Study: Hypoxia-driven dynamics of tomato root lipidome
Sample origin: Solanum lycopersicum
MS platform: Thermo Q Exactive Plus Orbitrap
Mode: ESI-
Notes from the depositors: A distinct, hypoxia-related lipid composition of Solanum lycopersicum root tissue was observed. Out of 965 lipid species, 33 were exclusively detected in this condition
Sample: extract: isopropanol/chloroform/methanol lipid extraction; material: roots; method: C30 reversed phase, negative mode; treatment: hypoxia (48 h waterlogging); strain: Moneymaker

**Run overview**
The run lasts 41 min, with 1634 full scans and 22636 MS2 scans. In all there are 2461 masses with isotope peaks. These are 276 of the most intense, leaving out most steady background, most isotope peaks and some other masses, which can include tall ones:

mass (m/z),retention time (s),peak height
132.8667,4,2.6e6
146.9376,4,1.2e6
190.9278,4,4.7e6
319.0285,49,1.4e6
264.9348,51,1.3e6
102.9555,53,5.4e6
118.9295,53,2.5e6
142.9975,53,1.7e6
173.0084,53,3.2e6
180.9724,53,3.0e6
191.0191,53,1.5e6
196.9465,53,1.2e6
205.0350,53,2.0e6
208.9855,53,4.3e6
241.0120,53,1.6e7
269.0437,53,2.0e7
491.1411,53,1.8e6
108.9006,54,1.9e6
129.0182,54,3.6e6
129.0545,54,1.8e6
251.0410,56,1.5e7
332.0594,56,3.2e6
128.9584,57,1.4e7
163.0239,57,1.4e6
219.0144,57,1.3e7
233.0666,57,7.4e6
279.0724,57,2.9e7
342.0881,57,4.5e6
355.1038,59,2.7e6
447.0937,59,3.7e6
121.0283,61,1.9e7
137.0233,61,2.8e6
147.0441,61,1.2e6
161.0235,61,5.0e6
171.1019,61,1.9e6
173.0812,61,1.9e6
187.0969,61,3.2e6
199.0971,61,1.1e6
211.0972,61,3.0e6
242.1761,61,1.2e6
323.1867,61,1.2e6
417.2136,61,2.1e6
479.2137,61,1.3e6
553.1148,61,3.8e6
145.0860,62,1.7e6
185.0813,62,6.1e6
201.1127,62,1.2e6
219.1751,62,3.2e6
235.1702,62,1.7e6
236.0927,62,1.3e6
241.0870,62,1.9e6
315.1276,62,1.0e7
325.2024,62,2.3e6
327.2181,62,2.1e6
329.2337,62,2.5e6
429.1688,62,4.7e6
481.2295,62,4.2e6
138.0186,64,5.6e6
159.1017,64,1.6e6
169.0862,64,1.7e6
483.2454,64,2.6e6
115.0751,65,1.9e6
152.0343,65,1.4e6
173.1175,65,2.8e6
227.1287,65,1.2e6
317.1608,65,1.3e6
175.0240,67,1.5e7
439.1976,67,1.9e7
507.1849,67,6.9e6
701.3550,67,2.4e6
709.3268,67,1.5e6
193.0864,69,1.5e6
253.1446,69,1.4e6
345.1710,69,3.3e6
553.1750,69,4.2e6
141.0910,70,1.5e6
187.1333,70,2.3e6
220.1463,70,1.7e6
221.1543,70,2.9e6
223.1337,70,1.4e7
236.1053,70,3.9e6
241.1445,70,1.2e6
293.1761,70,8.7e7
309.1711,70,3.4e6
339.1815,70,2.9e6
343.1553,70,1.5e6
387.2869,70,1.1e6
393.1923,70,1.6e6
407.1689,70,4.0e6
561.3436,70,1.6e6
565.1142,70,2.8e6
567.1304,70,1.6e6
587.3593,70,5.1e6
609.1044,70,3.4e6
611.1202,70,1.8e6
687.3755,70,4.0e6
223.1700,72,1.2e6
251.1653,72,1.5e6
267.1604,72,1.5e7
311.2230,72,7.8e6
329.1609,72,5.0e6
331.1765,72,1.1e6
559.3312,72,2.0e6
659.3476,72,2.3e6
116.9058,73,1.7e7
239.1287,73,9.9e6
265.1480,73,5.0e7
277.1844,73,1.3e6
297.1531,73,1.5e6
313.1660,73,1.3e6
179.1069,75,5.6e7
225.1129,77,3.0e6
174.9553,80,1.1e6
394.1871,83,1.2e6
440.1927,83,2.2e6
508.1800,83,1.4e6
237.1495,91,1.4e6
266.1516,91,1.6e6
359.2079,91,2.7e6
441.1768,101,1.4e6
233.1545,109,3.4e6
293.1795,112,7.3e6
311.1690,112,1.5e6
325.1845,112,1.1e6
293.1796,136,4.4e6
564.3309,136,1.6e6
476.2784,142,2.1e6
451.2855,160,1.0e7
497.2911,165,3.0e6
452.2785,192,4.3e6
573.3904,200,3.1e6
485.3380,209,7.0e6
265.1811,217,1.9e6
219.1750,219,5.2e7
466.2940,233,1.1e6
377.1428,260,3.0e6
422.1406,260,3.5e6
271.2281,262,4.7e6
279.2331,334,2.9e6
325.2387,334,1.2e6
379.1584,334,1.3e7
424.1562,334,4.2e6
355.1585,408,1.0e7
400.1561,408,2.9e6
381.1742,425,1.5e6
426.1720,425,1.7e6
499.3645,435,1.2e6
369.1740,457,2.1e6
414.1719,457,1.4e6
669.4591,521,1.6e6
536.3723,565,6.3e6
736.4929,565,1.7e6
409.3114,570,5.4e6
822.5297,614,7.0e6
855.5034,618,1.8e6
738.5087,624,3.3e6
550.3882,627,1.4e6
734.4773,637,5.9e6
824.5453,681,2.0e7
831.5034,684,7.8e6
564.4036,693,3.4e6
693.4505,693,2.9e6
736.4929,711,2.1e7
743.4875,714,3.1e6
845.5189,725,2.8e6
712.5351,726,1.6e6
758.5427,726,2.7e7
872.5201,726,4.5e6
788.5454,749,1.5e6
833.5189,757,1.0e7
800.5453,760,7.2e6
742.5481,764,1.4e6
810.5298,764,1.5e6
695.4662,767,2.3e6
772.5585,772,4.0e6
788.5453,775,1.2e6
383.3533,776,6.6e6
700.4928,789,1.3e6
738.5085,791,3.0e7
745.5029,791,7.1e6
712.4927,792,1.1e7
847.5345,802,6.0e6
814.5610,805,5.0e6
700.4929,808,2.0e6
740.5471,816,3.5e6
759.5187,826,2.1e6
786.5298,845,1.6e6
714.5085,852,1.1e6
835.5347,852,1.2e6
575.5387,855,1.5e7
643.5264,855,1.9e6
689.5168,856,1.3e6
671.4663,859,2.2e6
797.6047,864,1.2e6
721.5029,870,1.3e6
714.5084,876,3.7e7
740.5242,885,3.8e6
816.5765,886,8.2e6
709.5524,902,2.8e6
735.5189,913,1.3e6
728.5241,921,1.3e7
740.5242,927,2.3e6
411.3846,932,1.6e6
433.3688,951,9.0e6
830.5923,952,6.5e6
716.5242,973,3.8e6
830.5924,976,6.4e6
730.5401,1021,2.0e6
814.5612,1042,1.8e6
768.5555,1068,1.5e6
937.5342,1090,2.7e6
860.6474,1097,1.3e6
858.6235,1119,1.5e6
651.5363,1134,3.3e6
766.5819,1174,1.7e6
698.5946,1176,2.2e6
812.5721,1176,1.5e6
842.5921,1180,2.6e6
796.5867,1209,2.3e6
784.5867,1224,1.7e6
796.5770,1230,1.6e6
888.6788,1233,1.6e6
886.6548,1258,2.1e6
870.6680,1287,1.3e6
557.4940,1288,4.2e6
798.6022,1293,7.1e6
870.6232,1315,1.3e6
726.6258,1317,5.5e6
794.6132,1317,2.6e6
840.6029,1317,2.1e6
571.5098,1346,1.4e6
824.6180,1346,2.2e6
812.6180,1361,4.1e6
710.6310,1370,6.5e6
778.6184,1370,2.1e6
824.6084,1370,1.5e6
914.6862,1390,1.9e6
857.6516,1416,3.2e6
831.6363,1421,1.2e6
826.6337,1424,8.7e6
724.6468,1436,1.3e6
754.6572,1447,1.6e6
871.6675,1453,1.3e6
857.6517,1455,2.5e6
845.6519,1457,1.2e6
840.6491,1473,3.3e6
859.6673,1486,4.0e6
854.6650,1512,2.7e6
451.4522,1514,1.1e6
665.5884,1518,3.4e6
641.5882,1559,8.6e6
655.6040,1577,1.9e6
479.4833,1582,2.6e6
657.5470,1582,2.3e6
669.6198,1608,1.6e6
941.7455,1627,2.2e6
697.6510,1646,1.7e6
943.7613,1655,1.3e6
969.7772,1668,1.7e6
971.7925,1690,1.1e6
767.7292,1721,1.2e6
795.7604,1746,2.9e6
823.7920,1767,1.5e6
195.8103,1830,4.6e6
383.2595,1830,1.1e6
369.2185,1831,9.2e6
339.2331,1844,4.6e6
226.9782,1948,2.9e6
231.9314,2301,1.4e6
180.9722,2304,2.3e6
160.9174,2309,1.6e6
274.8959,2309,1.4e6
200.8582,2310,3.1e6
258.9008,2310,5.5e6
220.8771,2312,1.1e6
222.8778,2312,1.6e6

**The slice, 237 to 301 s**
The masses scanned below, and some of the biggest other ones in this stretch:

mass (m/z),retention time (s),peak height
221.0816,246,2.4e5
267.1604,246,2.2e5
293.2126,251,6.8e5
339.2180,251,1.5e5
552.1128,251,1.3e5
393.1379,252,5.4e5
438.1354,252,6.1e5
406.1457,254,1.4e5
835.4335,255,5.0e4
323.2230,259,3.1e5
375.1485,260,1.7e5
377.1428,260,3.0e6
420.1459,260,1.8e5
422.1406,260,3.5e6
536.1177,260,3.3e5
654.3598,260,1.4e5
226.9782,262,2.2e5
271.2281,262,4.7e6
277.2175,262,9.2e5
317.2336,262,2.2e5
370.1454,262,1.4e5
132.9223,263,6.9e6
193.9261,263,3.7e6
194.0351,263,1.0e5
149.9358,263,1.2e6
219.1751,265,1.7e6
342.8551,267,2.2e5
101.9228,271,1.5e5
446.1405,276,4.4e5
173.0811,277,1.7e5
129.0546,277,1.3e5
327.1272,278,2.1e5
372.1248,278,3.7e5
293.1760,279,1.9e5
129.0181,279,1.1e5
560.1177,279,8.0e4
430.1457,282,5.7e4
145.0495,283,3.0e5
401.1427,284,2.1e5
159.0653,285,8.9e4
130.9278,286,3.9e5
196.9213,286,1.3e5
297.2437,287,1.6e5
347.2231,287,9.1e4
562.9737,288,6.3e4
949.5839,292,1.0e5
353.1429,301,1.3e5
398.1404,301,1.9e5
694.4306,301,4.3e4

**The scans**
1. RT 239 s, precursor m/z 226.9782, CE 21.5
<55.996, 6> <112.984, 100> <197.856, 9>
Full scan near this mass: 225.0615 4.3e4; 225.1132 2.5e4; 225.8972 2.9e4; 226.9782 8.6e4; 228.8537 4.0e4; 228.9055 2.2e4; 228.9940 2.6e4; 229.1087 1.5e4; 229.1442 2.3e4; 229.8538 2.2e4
Reads as inorganic or metal-containing ion. This scan alone may not settle the call.

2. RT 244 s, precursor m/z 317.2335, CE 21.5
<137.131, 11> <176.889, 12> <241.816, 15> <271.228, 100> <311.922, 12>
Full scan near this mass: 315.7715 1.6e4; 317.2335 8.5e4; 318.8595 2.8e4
Ion formula C17H33O5-; adduct and structure open. Class: Fatty Acyls.
Peak assignments: m/z 271.228 C16H31O3- (CH2O2 lost)

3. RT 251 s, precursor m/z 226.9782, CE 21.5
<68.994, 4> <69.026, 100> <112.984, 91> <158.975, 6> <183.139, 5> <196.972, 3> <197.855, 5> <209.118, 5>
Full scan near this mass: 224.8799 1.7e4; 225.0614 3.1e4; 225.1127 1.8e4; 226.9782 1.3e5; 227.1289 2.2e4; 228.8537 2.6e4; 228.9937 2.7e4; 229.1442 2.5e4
Reads as inorganic or metal-containing ion. This scan alone may not settle the call.

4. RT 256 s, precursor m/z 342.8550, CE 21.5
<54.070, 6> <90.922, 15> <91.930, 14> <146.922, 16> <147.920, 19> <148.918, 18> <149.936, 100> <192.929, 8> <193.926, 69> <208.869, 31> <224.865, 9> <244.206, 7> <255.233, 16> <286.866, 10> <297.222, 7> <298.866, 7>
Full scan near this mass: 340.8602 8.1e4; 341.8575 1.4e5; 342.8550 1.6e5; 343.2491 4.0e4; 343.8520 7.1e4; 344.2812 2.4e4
Reads as inorganic or metal-containing ion.

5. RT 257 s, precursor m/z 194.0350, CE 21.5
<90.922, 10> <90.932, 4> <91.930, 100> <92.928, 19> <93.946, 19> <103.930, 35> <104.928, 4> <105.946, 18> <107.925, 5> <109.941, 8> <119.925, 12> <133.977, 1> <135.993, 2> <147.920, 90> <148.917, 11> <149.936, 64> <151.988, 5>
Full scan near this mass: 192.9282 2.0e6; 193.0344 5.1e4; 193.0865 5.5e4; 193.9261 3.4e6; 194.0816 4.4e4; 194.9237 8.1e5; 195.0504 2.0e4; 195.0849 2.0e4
Reads as inorganic or metal-containing ion. The spectrum may be mixed.

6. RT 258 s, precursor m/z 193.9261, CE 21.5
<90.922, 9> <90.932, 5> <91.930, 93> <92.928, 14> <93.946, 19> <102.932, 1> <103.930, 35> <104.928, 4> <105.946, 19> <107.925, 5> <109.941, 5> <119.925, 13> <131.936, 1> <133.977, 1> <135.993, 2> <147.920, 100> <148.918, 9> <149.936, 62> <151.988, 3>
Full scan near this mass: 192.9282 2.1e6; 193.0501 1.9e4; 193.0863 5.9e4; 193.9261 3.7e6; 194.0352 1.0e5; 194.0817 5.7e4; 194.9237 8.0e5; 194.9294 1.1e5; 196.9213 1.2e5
Reads as inorganic or metal-containing ion.

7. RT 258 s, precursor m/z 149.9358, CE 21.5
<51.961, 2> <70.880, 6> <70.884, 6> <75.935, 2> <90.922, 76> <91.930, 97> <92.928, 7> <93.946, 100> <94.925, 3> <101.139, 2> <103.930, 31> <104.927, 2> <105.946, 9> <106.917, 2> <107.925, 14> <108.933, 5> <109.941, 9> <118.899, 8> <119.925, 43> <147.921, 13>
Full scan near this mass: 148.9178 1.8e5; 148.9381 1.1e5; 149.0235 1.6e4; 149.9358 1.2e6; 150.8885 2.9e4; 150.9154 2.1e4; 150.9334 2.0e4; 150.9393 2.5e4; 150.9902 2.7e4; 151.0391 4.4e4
Reads as inorganic or metal-containing ion.

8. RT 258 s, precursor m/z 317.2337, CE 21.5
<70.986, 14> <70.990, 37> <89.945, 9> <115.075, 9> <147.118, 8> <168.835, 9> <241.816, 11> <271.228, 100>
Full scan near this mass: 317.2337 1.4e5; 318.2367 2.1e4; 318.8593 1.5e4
Ion formula C17H33O5-; adduct and structure open. Class: Fatty Acyls.
Peak assignments: m/z 147.118 C11H15-; m/z 271.228 C16H31O3- (CH2O2 lost)

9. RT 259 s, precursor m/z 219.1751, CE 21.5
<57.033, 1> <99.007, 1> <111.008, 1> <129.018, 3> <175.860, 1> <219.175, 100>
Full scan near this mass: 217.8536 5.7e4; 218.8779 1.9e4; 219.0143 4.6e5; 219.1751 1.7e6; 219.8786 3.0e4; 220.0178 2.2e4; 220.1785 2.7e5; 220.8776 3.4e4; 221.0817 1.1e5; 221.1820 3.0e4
Ion formula probably C15H23O-. This scan alone may not settle the call.

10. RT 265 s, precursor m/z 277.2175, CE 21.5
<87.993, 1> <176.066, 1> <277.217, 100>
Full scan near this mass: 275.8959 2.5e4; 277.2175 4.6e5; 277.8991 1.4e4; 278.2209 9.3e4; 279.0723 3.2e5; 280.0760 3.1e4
Ion formula probably C18H29O2-. This scan alone may not settle the call.

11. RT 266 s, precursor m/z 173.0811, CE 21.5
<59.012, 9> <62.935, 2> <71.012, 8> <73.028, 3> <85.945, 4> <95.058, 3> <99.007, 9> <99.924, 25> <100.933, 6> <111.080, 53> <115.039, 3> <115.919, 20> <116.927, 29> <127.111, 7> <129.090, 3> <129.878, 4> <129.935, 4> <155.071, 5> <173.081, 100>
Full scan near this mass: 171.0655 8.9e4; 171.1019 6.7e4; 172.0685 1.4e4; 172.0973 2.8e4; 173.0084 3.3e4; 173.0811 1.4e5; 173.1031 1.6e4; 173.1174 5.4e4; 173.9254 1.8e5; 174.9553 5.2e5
Reads as inorganic or metal-containing ion.

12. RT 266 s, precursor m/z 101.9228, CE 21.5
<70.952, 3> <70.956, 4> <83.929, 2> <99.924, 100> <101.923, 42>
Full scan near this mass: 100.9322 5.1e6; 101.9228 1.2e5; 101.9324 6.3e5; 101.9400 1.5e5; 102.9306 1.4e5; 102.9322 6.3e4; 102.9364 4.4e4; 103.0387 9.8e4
Reads as inorganic or metal-containing ion. This scan alone may not settle the call. The spectrum may be mixed.

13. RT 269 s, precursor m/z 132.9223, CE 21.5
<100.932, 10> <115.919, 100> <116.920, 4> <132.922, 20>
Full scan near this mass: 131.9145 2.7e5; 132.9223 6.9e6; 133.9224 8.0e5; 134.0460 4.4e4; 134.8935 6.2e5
Reads as inorganic or metal-containing ion. This scan alone may not settle the call.

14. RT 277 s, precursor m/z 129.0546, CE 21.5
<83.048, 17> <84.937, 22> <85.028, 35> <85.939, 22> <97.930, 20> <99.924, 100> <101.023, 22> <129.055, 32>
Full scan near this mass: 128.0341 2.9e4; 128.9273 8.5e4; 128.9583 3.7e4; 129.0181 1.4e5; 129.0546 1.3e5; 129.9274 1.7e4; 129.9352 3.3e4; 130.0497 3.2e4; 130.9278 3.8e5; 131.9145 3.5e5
Formula: undetermined. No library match. The spectrum may be mixed.

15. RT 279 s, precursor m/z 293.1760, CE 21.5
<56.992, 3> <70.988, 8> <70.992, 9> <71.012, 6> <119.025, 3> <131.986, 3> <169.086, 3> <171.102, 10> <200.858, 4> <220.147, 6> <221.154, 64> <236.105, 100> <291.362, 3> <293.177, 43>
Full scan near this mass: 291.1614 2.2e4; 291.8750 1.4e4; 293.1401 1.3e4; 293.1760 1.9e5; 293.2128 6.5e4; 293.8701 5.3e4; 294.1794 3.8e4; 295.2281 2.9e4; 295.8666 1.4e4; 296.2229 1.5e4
C17H25O4-; most likely C17H26O4 as [M-H]-. No structure assigned.
Possible structures for C17H26O4 [M-H]- (probability): 0.36 CC(C)(C)C1=CC(O)(CCC(=O)O)C=C(C(C)(C)C)C1=O; 0.04 CCOC(=O)C1=CC(O)(C(C)(C)C)C(=O)C(C(C)(C)C)=C1; 0.04 (3,5-ditert-butyl-4-hydroxyphenyl) 3-hydroxypropanoate, CC(C)(C)c1cc(OC(=O)CCO)cc(C(C)(C)C)c1O; 0.56 other
Peak assignments: m/z 221.154 C14H21O2- (C3H4O2 lost); m/z 236.105 C13H16O4-•; m/z 293.177 C17H25O4- precursor

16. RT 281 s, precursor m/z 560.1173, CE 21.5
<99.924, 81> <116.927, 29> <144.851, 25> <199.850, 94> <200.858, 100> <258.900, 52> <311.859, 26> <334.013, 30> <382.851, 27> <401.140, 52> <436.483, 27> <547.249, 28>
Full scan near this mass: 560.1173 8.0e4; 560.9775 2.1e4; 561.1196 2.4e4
Reads as inorganic or metal-containing ion.

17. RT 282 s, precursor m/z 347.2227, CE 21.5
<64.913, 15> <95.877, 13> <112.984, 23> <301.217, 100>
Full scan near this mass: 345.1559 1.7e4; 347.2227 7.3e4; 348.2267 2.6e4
Ion formula C21H31O4-; adduct and structure open.
Peak assignments: m/z 301.217 C20H29O2- (CH2O2 lost)

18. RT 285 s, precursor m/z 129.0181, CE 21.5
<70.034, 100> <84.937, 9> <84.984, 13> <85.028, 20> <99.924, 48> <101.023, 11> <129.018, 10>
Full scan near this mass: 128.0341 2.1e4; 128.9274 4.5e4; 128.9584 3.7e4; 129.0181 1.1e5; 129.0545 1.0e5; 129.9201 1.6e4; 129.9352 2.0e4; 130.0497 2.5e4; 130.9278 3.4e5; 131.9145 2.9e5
Reads as inorganic or metal-containing ion. This scan alone may not settle the call. The spectrum may be mixed.

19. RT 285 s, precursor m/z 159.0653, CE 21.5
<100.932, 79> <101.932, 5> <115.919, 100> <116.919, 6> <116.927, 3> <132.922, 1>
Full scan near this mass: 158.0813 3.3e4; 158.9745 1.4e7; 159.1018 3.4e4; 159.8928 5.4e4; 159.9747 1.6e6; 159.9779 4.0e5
Reads as inorganic or metal-containing ion. The spectrum may be mixed.

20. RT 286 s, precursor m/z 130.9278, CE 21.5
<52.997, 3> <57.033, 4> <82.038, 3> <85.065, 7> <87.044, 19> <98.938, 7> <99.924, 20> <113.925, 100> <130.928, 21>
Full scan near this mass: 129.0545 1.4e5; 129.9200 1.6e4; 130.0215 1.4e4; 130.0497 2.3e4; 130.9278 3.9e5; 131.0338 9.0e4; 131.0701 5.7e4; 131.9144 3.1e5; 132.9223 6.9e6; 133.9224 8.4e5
Reads as inorganic or metal-containing ion.

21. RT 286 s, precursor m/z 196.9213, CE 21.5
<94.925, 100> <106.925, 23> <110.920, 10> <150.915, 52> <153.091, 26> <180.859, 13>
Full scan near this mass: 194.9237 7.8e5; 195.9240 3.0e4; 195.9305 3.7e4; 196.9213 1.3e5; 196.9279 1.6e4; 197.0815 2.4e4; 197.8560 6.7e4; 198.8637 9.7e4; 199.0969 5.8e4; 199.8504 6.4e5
Reads as inorganic or metal-containing ion.

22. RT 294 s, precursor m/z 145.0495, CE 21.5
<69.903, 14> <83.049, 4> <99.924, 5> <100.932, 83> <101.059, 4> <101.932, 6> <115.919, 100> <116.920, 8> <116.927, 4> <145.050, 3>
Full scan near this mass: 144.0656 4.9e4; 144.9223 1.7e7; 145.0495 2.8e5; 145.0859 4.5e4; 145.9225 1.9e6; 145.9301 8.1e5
Reads as inorganic or metal-containing ion. The spectrum may be mixed.

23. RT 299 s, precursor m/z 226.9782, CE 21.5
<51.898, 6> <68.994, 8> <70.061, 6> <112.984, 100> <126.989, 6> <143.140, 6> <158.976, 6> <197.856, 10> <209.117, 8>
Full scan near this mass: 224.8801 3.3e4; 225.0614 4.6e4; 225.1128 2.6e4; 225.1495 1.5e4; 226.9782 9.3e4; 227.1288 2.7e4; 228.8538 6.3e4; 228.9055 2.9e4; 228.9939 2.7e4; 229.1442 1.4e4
Reads as inorganic or metal-containing ion. This scan alone may not settle the call.

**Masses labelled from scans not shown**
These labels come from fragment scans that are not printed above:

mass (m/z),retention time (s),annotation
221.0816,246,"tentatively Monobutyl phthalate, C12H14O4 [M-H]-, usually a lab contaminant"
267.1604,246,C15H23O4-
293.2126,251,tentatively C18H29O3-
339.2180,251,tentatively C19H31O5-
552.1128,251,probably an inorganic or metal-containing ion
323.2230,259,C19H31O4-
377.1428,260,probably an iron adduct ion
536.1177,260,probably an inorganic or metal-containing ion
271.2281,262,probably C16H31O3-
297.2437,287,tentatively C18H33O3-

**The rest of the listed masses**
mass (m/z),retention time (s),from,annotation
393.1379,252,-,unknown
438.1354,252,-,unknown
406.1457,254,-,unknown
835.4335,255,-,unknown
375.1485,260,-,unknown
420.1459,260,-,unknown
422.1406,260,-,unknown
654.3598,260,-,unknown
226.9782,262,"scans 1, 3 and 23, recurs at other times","probably an inorganic or metal-containing ion (perhaps background, or a peak's tail)"
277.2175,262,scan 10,tentatively C18H29O2-
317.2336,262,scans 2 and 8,C17H33O5-
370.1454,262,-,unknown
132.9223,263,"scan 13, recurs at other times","probably an inorganic or metal-containing ion (perhaps background, or a peak's tail)"
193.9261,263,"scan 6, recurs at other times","probably an inorganic or metal-containing ion (perhaps background, or a peak's tail)"
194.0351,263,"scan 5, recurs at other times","probably an inorganic or metal-containing ion (perhaps background, or a peak's tail)"
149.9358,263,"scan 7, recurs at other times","probably an inorganic or metal-containing ion (perhaps background, or a peak's tail)"
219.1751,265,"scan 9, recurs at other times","tentatively C15H23O- (perhaps background, or a peak's tail)"
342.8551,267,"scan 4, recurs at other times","probably an inorganic or metal-containing ion (perhaps background, or a peak's tail)"
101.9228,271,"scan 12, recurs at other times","probably an inorganic or metal-containing ion (perhaps background, or a peak's tail)"
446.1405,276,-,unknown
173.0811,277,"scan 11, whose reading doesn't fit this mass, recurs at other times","unknown (perhaps background, or a peak's tail)"
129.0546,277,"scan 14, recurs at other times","unknown (perhaps background, or a peak's tail)"
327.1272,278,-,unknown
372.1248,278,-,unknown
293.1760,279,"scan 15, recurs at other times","probably C17H26O4 [M-H]- (perhaps background, or a peak's tail)"
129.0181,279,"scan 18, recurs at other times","probably an inorganic or metal-containing ion (perhaps background, or a peak's tail)"
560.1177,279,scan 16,probably an inorganic or metal-containing ion
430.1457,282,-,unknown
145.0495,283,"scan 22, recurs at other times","probably an inorganic or metal-containing ion (perhaps background, or a peak's tail)"
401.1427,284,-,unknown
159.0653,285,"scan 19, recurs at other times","probably an inorganic or metal-containing ion (perhaps background, or a peak's tail)"
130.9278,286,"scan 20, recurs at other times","probably an inorganic or metal-containing ion (perhaps background, or a peak's tail)"
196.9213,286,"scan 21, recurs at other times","probably an inorganic or metal-containing ion (perhaps background, or a peak's tail)"
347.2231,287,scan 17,C21H31O4-
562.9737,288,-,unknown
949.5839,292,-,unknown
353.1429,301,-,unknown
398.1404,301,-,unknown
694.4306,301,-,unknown